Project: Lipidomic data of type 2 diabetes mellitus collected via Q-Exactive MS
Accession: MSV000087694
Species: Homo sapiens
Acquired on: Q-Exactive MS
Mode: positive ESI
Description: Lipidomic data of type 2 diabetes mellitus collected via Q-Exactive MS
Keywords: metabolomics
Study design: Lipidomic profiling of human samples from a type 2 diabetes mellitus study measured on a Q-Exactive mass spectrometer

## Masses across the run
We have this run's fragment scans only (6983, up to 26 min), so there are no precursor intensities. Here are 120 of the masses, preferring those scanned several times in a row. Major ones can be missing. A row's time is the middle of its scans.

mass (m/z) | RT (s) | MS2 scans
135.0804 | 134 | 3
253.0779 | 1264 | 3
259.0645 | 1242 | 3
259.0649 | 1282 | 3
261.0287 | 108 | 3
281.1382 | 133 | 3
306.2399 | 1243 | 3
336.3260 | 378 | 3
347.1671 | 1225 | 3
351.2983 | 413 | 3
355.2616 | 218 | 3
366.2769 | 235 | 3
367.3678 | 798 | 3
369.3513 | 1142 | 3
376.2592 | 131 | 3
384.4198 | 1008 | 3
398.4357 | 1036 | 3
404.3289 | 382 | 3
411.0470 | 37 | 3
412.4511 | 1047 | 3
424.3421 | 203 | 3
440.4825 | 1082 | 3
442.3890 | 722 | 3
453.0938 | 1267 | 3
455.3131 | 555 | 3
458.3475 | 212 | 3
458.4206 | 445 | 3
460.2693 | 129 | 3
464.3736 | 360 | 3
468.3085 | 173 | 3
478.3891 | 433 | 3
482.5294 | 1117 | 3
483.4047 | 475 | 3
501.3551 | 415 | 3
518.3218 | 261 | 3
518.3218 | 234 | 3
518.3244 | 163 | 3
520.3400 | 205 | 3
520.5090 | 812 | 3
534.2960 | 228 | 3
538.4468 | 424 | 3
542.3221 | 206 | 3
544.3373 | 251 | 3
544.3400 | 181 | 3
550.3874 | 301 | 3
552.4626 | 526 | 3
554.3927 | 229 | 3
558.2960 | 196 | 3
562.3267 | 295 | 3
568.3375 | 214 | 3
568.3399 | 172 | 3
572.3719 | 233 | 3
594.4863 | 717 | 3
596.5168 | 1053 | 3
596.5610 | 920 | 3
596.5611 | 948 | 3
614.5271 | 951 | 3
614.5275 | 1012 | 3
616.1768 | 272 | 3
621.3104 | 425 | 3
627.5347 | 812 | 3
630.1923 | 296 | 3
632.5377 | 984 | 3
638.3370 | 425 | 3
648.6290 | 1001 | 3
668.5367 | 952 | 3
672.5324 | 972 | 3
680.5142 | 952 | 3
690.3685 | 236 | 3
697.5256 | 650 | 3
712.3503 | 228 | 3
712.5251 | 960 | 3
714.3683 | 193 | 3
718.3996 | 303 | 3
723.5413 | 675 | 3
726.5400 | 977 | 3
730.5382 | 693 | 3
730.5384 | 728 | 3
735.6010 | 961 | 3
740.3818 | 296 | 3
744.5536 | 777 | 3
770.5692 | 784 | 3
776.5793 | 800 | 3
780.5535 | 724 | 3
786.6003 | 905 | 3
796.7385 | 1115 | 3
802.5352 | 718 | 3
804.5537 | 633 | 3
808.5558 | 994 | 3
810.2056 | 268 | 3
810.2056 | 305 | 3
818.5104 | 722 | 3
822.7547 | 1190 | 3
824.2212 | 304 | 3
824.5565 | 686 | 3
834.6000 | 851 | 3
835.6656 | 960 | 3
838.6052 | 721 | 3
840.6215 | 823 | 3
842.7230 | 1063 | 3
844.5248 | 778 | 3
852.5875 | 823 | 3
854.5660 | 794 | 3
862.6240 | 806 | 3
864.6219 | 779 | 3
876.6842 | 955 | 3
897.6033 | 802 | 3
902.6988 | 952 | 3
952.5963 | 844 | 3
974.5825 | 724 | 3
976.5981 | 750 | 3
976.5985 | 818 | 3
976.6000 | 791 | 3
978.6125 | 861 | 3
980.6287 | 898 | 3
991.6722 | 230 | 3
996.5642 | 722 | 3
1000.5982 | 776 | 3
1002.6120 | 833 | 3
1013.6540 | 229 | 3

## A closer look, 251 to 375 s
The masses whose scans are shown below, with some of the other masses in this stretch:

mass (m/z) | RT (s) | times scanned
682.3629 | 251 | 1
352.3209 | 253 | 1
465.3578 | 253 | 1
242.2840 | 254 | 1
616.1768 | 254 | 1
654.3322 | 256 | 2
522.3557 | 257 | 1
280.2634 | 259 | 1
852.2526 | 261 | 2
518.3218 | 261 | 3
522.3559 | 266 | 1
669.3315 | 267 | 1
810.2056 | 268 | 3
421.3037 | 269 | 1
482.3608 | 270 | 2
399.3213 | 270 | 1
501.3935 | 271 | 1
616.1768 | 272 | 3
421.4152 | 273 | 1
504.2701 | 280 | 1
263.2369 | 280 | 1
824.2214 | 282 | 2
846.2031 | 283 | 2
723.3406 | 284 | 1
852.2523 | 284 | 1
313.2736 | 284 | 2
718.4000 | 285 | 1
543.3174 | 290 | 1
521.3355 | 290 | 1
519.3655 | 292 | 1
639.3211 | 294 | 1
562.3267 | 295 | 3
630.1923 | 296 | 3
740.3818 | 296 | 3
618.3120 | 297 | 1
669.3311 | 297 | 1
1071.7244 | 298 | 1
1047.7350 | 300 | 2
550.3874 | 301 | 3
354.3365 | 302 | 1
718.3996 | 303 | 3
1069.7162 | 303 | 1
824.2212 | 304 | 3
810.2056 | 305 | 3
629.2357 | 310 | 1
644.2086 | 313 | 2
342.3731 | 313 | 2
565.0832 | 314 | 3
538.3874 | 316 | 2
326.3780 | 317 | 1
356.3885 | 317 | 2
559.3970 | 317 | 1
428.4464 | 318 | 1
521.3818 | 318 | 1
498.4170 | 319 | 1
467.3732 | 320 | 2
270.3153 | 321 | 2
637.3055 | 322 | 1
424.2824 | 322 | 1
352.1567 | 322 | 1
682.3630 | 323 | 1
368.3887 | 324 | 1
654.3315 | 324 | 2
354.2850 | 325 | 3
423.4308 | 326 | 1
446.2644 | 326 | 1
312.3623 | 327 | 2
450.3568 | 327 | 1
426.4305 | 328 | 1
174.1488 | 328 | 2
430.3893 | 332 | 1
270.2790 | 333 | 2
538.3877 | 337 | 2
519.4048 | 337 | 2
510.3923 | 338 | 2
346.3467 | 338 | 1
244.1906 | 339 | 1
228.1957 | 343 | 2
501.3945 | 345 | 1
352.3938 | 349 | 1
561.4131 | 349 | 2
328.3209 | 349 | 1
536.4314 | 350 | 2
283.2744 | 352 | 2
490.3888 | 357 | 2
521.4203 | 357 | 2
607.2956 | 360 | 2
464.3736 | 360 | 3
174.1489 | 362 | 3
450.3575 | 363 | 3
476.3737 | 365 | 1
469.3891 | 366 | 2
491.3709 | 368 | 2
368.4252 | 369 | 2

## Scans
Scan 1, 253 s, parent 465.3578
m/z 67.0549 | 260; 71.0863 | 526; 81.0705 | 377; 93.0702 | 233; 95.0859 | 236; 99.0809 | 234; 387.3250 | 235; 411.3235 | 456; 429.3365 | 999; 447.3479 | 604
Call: The ion is C28H49O5+.
Assigned peaks:
  m/z 67.0549 C5H7+
  m/z 71.0863 C5H11+
  m/z 81.0705 C6H9+
  m/z 93.0702 C7H9+
  m/z 95.0859 C7H11+
  m/z 99.0809 C6H11O+
  m/z 429.3365 C28H45O3+ (2 H2O lost)
  m/z 447.3479 C28H47O4+ (H2O lost)

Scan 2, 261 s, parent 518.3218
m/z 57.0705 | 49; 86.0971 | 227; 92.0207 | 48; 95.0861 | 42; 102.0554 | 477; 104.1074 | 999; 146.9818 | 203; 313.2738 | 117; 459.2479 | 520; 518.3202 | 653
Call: By mass alone: 104.1074 C5H14NO+, 102.0554 C4H8NO2+, 86.0971 C5H12N+. No confident formula. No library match.

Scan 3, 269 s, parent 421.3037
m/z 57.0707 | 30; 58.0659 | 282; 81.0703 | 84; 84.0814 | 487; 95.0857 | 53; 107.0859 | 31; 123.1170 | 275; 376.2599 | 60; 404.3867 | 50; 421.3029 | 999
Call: [M+Na]+ of C22H42N2O4; probably methyl (2S)-5-amino-2-(hexadecanoylamino)-5-oxopentanoate, CCCCCCCCCCCCCCCC(=O)NC(CCC(N)=O)C(=O)OC or a near isomer. Class: Carboxylic acids and derivatives. Another ion of the same compound would help confirm this.
Assigned peaks:
  m/z 57.0707 C4H9+
  m/z 58.0659 C3H8N+
  m/z 81.0703 C6H9+
  m/z 84.0814 C5H10N+
  m/z 95.0857 C7H11+
  m/z 107.0859 C8H11+
  m/z 123.1170 C9H15+
  m/z 421.3029 C22H42N2NaO4+ (precursor)

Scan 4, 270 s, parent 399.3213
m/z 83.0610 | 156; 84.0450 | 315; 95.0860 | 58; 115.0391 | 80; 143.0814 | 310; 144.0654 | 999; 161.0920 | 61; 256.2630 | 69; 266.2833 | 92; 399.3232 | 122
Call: Elutes with scan 3, and together they fit one molecule, C22H42N2O4, as [M+Na]+ there and [M+H]+ here. [M+H]+ of C22H42N2O4; probably methyl (2S)-5-amino-2-(hexadecanoylamino)-5-oxopentanoate, CCCCCCCCCCCCCCCC(=O)NC(CCC(N)=O)C(=O)OC or a near isomer. Class: Carboxylic acids and derivatives.
Assigned peaks:
  m/z 83.0610 C4H7N2+
  m/z 84.0450 C4H6NO+
  m/z 95.0860 C7H11+
  m/z 115.0391 C5H7O3+
  m/z 143.0814 C6H11N2O2+
  m/z 144.0654 C6H10NO3+
  m/z 161.0920 C6H13N2O3+
  m/z 399.3232 C22H43N2O4+ (precursor)

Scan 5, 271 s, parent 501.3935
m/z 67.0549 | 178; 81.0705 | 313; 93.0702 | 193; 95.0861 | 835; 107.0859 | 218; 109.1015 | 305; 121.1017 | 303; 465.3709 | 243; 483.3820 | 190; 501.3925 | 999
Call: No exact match. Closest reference: Dipterocarpol, CC(C)=CCCC(C)(O)C1CCC2(C)C1CCC1C3(C)CCC(=O)C(C)(C)C3CCC12C ([M+H]+ 443.3884), shifted by +58.0055 (+C2H2O2). Ion C32H53O4+, neutral C32H52O4. The link is tentative.
Assigned peaks:
  m/z 67.0549 C5H7+
  m/z 81.0705 C6H9+
  m/z 93.0702 C7H9+
  m/z 95.0861 C7H11+
  m/z 107.0859 C8H11+
  m/z 109.1015 C8H13+
  m/z 121.1017 C9H13+
  m/z 501.3925 C32H53O4+ (precursor)

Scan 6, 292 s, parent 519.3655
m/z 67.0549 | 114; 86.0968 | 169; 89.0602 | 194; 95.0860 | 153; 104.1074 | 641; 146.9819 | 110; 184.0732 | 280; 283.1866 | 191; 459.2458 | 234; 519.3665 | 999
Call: By mass alone: 104.1074 C5H14NO+, 95.0860 C7H11+, 89.0602 C4H9O2+, 86.0968 C5H12N+, 67.0549 C5H7+. No confident formula. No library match.

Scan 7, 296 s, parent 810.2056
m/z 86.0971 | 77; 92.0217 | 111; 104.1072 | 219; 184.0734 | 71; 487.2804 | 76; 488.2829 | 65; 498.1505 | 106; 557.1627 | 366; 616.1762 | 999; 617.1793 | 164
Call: By mass alone: 104.1072 C5H14NO+, 86.0971 C5H12N+. No confident formula. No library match.

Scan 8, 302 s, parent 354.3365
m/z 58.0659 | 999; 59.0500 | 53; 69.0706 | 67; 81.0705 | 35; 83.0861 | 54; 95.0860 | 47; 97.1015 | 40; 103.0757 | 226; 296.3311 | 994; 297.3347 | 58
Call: The ion is C22H44NO2+.
Assigned peaks:
  m/z 58.0659 C3H8N+
  m/z 59.0500 C3H7O+
  m/z 69.0706 C5H9+
  m/z 83.0861 C6H11+
  m/z 95.0860 C7H11+
  m/z 97.1015 C7H13+
  m/z 103.0757 C5H11O2+

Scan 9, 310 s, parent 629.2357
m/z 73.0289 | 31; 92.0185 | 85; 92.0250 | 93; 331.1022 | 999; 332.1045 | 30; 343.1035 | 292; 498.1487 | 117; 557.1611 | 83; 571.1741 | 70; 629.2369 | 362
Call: C29H33F3N8O3P+ fits the precursor's mass; [M+H]+ of C29H32F3N8O3P. Structure not assigned.

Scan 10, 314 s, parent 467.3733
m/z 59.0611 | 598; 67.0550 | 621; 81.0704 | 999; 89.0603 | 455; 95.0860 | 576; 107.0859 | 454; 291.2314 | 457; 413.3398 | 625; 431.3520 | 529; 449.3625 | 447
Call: The ion is C28H51O5+.
Assigned peaks:
  m/z 67.0550 C5H7+
  m/z 81.0704 C6H9+
  m/z 95.0860 C7H11+
  m/z 107.0859 C8H11+
  m/z 431.3520 C28H47O3+ (2 H2O lost)
  m/z 449.3625 C28H49O4+ (H2O lost)

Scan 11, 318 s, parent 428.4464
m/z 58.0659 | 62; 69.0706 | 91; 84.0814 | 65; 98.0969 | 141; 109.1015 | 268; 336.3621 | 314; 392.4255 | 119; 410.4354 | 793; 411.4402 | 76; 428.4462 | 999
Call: Likely formula C27H57NO2 ([M+H]+, ion C27H58NO2+).

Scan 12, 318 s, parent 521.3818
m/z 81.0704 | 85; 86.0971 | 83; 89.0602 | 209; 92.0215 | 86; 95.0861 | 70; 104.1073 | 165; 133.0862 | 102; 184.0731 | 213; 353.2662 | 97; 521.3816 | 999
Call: By mass alone: 133.0862 C6H13O3+, 104.1073 C5H14NO+, 95.0861 C7H11+, 89.0602 C4H9O2+, 86.0971 C5H12N+, 81.0704 C6H9+. No confident formula. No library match.

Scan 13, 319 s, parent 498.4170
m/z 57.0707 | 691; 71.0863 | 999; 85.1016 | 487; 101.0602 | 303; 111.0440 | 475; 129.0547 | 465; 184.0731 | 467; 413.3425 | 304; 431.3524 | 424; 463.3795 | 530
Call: By mass alone: 129.0547 C6H9O3+, 111.0440 C6H7O2+, 101.0602 C5H9O2+, 85.1016 C6H13+, 71.0863 C5H11+. No confident formula. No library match.

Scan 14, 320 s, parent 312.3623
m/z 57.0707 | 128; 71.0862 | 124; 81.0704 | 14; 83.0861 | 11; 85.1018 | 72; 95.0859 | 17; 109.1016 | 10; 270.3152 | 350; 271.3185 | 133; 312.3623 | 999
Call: The ion is C21H46N+.

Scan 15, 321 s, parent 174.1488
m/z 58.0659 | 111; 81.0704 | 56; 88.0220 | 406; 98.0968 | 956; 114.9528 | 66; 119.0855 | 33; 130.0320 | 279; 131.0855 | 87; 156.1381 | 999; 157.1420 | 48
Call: The ion is C9H20NO2+.
Assigned peaks:
  m/z 58.0659 C3H8N+ (C6H12O2 lost)
  m/z 81.0704 C6H9+
  m/z 98.0968 C6H12N+ (C3H8O2 lost)
  m/z 156.1381 C9H18NO+ (H2O lost)

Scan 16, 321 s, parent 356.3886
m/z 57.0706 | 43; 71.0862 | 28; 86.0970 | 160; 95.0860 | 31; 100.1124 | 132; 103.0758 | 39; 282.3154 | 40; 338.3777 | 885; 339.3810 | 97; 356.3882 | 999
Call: Likely formula C23H49NO ([M+H]+, ion C23H50NO+).

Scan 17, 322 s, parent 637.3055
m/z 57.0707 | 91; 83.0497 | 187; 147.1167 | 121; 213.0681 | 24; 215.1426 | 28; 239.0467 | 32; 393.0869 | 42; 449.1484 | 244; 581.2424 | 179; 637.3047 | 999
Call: Likely formula C33H50O8P2 ([M+H]+, ion C33H51O8P2+).
Assigned peaks:
  m/z 57.0707 C4H9+
  m/z 83.0497 C5H7O+
  m/z 147.1167 C11H15+
  m/z 213.0681 C10H14O3P+
  m/z 239.0467 C11H12O4P+
  m/z 393.0869 C15H23O8P2+
  m/z 637.3047 C33H51O8P2+ (precursor)
Candidates for C33H50O8P2 [M+H]+, with the chance of each:
  43% CC(C)(C)c1ccc(OP2(=O)OCC3(CO2)COP(=O)(Oc2ccc(C(C)(C)C)cc2C(C)(C)C)OC3)c(C(C)(C)C)c1
  57% something else

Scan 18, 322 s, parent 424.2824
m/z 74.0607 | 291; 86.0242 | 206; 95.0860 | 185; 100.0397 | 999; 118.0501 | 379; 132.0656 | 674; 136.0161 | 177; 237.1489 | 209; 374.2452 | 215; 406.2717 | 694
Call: Tentative formulas, best first: C20H43NO6P+, score 0.88. The first would be C20H42NO6P as [M+H]+. If C20H43NO6P+: fragment formulas: 406.2717 C20H41NO5P+, 136.0161 C3H7NO3P+, 132.0656 C5H10NO3+, 118.0501 C4H8NO3+, 100.0397 C4H6NO2+, 95.0860 C7H11+, 86.0242 C3H4NO2+, 74.0607 C3H8NO+. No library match.

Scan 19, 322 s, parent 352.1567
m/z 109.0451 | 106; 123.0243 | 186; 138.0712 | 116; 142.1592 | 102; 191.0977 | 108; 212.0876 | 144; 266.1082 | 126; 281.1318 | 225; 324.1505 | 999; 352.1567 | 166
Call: By mass alone: 142.1592 C9H20N+. No confident formula. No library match.

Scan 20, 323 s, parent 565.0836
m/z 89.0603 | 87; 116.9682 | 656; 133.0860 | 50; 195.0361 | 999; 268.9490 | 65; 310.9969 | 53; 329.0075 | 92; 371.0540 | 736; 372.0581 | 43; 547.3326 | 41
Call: By mass alone: 133.0860 C6H13O3+, 89.0603 C4H9O2+. No confident formula. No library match.

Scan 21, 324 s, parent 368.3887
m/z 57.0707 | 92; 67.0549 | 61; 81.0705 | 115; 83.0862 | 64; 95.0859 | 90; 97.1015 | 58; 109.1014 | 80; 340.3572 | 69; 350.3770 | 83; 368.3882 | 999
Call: Likely formula C24H49NO ([M+H]+, ion C24H50NO+).
Assigned peaks:
  m/z 57.0707 C4H9+
  m/z 67.0549 C5H7+
  m/z 81.0705 C6H9+
  m/z 83.0862 C6H11+
  m/z 95.0859 C7H11+
  m/z 97.1015 C7H13+
  m/z 109.1014 C8H13+
  m/z 368.3882 C24H50NO+ (precursor)

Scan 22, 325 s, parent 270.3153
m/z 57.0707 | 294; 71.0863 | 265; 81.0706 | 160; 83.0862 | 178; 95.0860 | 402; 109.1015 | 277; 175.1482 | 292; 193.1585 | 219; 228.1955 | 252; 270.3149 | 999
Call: The ion is C18H40N+.

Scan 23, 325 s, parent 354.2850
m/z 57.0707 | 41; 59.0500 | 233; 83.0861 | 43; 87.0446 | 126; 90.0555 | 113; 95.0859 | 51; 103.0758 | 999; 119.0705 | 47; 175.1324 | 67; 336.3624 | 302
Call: Likely formula C17H36O6 ([M+NH4]+, ion C17H40NO6+). Class: Organooxygen compounds.
Assigned peaks:
  m/z 57.0707 C4H9+
  m/z 59.0500 C3H7O+
  m/z 83.0861 C6H11+
  m/z 87.0446 C4H7O2+
  m/z 95.0859 C7H11+
  m/z 103.0758 C5H11O2+
  m/z 119.0705 C5H11O3+
Candidates for C17H36O6 [M+NH4]+, with the chance of each:
  48% CCCCOCCOCCOCOCCOCCOCCCC
  5% CC(C)COCCOCCOCOCCOCCOCC(C)C
  47% something else

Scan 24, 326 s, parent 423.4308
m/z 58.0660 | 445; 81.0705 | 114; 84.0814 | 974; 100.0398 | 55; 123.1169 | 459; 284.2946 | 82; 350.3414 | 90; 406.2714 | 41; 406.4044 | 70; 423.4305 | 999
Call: [M+H]+ of C27H54N2O; probably N-(2,2,6,6-tetramethylpiperidin-4-yl)octadecanamide, CCCCCCCCCCCCCCCCCC(=O)NC1CC(C)(C)NC(C)(C)C1 or a near isomer. Class: Fatty Acyls.
Assigned peaks:
  m/z 58.0660 C3H8N+
  m/z 81.0705 C6H9+
  m/z 84.0814 C5H10N+
  m/z 123.1169 C9H15+
  m/z 406.4044 C27H52NO+ (NH3 lost)
  m/z 423.4305 C27H55N2O+ (precursor)

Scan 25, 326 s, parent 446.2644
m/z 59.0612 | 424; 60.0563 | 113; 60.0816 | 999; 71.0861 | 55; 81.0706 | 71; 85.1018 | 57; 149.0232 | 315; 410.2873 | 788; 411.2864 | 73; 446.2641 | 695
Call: By mass alone: 85.1018 C6H13+, 81.0706 C6H9+, 71.0861 C5H11+. No confident formula. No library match.

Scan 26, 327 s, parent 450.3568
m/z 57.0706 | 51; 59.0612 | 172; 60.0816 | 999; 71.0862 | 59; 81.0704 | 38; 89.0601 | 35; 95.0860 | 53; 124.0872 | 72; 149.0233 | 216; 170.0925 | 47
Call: Best ion formula, uncertain: C27H48NO4+. This scan alone may not settle the call.
Assigned peaks:
  m/z 57.0706 C4H9+
  m/z 71.0862 C5H11+
  m/z 95.0860 C7H11+
  m/z 149.0233 C8H5O3+

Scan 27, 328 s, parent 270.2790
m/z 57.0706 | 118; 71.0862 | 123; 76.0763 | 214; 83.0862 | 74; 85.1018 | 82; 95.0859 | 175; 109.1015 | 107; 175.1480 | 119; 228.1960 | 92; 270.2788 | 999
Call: The ion is C17H36NO+. This scan alone may not settle the call.
Assigned peaks:
  m/z 57.0706 C4H9+
  m/z 71.0862 C5H11+ (C12H25NO lost)
  m/z 76.0763 C3H10NO+ (C14H26 lost)
  m/z 83.0862 C6H11+ (C11H25NO lost)
  m/z 85.1018 C6H13+ (C11H23NO lost)
  m/z 95.0859 C7H11+
  m/z 109.1015 C8H13+
  m/z 270.2788 C17H36NO+ (precursor)

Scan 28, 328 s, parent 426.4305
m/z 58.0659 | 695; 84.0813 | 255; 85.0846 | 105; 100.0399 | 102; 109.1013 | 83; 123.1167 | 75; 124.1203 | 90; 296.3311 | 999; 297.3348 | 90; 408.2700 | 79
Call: Best ion formula, uncertain: C27H56NO2+.

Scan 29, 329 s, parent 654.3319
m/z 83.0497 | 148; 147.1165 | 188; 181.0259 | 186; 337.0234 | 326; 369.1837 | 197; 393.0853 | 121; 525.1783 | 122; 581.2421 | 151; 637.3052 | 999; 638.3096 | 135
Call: Comes out with scan 17, and the two masses fit one molecule, C33H50O8P2, as [M+H]+ there and [M+NH4]+ here. That would make the ion C33H54NO8P2+.

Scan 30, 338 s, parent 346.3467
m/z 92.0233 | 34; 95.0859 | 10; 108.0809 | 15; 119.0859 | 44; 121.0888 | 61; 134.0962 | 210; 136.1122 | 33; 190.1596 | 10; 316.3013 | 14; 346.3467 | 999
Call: The ion is C24H44N+.
Assigned peaks:
  m/z 95.0859 C7H11+
  m/z 108.0809 C7H10N+
  m/z 119.0859 C9H11+
  m/z 121.0888 C8H11N+•
  m/z 134.0962 C9H12N+
  m/z 136.1122 C9H14N+
  m/z 190.1596 C13H20N+ (C11H24 lost)
  m/z 316.3013 C22H38N+ (C2H6 lost)
  m/z 346.3467 C24H44N+ (precursor)

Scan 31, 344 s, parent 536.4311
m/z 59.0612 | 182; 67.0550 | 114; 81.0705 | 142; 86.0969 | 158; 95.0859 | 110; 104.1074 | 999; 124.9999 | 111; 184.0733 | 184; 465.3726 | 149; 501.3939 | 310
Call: Precursor ion composition C32H58NO5+; no structure assigned.
Assigned peaks:
  m/z 67.0550 C5H7+
  m/z 81.0705 C6H9+
  m/z 95.0859 C7H11+
  m/z 501.3939 C32H53O4+ (H2O + NH3 lost)

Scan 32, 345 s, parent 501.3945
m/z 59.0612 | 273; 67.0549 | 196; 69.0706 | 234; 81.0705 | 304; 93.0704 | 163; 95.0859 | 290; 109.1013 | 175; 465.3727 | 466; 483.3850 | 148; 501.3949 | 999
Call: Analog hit: Panaxatriol | CC1(C)CCCC(C)(C2CCC3(C)C2C(O)CC2C4(C)CCC(O)C(C)(C)C4C(O)CC23C)O1 | [M+H-H2O]+ | delta +42.0106 | +C2H2O. Ion formula C32H53O4+. Treat the relationship as a lead only.
Assigned peaks:
  m/z 67.0549 C5H7+
  m/z 69.0706 C5H9+
  m/z 81.0705 C6H9+
  m/z 93.0704 C7H9+
  m/z 95.0859 C7H11+
  m/z 109.1013 C8H13+
  m/z 465.3727 C32H49O2+ (2 H2O lost)
  m/z 483.3850 C32H51O3+ (H2O lost)
  m/z 501.3949 C32H53O4+ (precursor)

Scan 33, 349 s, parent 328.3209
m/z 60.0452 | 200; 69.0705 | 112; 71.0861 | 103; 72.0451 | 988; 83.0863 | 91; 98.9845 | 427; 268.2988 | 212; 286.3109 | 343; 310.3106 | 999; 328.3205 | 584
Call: Likely formula C20H41NO2 ([M+H]+, ion C20H42NO2+).
Assigned peaks:
  m/z 60.0452 C2H6NO+
  m/z 69.0705 C5H9+
  m/z 71.0861 C5H11+
  m/z 72.0451 C3H6NO+
  m/z 83.0863 C6H11+
  m/z 286.3109 C18H40NO+ (C2H2O lost)
  m/z 310.3106 C20H40NO+ (H2O lost)
  m/z 328.3205 C20H42NO2+ (precursor)

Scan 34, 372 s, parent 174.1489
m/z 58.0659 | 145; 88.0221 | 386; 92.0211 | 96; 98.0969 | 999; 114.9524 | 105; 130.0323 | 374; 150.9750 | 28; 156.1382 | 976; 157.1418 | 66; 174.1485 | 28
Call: The ion is C9H20NO2+.
Assigned peaks:
  m/z 58.0659 C3H8N+ (C6H12O2 lost)
  m/z 98.0969 C6H12N+ (C3H8O2 lost)
  m/z 156.1382 C9H18NO+ (H2O lost)
  m/z 174.1485 C9H20NO2+ (precursor)

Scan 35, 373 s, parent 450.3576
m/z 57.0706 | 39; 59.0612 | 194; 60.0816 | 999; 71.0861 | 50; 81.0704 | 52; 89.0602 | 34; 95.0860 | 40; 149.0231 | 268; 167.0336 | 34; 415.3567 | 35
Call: By mass alone: 81.0704 C6H9+, 71.0861 C5H11+. No confident formula. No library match.

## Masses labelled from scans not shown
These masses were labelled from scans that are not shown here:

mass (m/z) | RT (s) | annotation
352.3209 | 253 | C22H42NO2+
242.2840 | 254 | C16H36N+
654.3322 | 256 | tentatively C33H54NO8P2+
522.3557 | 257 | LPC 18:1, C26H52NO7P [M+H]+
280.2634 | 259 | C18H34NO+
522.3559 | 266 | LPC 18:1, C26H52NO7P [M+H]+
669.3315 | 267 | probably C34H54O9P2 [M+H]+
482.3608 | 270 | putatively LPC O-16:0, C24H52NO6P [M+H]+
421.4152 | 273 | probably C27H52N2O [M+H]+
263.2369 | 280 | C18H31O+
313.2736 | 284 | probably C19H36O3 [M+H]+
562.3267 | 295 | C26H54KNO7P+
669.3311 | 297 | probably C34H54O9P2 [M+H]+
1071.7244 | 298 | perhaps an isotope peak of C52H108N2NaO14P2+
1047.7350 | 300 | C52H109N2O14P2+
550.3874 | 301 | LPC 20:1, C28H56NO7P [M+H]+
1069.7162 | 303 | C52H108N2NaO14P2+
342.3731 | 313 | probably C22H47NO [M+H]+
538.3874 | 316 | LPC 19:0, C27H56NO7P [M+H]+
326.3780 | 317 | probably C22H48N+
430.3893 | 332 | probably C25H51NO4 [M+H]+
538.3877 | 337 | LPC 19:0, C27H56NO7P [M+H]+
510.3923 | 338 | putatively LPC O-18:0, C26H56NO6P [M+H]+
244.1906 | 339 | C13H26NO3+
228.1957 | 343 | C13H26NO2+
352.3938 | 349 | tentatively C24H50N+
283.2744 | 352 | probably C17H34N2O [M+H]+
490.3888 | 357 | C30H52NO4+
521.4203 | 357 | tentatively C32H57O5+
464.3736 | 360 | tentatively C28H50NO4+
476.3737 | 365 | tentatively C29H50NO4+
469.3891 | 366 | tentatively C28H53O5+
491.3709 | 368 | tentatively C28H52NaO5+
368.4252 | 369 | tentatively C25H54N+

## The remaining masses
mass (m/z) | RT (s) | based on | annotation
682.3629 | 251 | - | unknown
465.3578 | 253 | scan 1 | C28H49O5+
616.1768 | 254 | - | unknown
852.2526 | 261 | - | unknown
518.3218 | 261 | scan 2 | unknown
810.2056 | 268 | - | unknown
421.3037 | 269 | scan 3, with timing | probably [M+Na]+ of the molecule that gives 399.3213 (C22H42N2O4)
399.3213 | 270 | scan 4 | likely methyl (2S)-5-amino-2-(hexadecanoylamino)-5-oxopentanoate or an isomer, C22H42N2O4 [M+H]+
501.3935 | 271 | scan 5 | probably C32H52O4 [M+H]+
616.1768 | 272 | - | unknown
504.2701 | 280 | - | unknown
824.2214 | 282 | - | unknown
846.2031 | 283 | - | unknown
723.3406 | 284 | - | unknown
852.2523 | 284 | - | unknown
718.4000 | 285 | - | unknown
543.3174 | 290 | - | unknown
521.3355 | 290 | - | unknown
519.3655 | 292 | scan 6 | unknown
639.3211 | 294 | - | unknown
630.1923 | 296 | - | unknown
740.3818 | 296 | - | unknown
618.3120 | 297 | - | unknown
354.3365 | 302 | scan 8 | C22H44NO2+
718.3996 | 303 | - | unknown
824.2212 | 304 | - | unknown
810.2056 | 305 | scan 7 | unknown
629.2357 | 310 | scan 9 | probably C29H32F3N8O3P [M+H]+
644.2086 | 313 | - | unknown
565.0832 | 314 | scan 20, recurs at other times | unknown (perhaps background, or a peak's tail)
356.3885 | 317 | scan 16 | probably C23H49NO [M+H]+
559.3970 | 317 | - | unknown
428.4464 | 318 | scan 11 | probably C27H57NO2 [M+H]+
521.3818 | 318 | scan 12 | unknown
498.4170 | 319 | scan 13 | unknown
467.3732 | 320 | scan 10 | C28H51O5+
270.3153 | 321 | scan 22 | probably C18H40N+
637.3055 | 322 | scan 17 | probably C33H50O8P2 [M+H]+
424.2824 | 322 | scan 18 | unknown
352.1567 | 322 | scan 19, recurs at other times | unknown (perhaps background, or a peak's tail)
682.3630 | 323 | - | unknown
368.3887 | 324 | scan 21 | probably C24H49NO [M+H]+
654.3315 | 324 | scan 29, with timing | probably [M+NH4]+ of the molecule that gives 637.3055 (C33H50O8P2)
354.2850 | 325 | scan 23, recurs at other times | probably C17H36O6 [M+NH4]+ (perhaps background, or a peak's tail)
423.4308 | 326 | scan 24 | likely N-(2,2,6,6-tetramethylpiperidin-4-yl)octadecanamide or an isomer, C27H54N2O [M+H]+, usually a lab contaminant
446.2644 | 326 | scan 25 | unknown
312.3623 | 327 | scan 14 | probably C21H46N+
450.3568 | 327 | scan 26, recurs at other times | tentatively C27H48NO4+ (perhaps background, or a peak's tail)
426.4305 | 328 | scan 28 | tentatively C27H56NO2+
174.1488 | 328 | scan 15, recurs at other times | C9H20NO2+ (perhaps background, or a peak's tail)
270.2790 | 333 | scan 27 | probably C17H36NO+
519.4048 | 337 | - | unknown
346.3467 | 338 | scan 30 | C24H44N+
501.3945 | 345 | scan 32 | C32H53O4+
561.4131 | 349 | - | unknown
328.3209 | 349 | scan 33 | probably C20H41NO2 [M+H]+
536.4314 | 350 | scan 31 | C32H58NO5+
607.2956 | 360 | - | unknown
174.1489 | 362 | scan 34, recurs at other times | C9H20NO2+ (perhaps background, or a peak's tail)
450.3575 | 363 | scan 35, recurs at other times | unknown (perhaps background, or a peak's tail)

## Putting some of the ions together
- At 270 s, 2 masses probably come from one molecule, likely methyl (2S)-5-amino-2-(hexadecanoylamino)-5-oxopentanoate or an isomer (C22H42N2O4): 399.3213 [M+H]+ and 421.3037 [M+Na]+.
- At 322 s, 2 masses probably come from one molecule, C33H50O8P2: 637.3055 [M+H]+ and 654.3315 [M+NH4]+.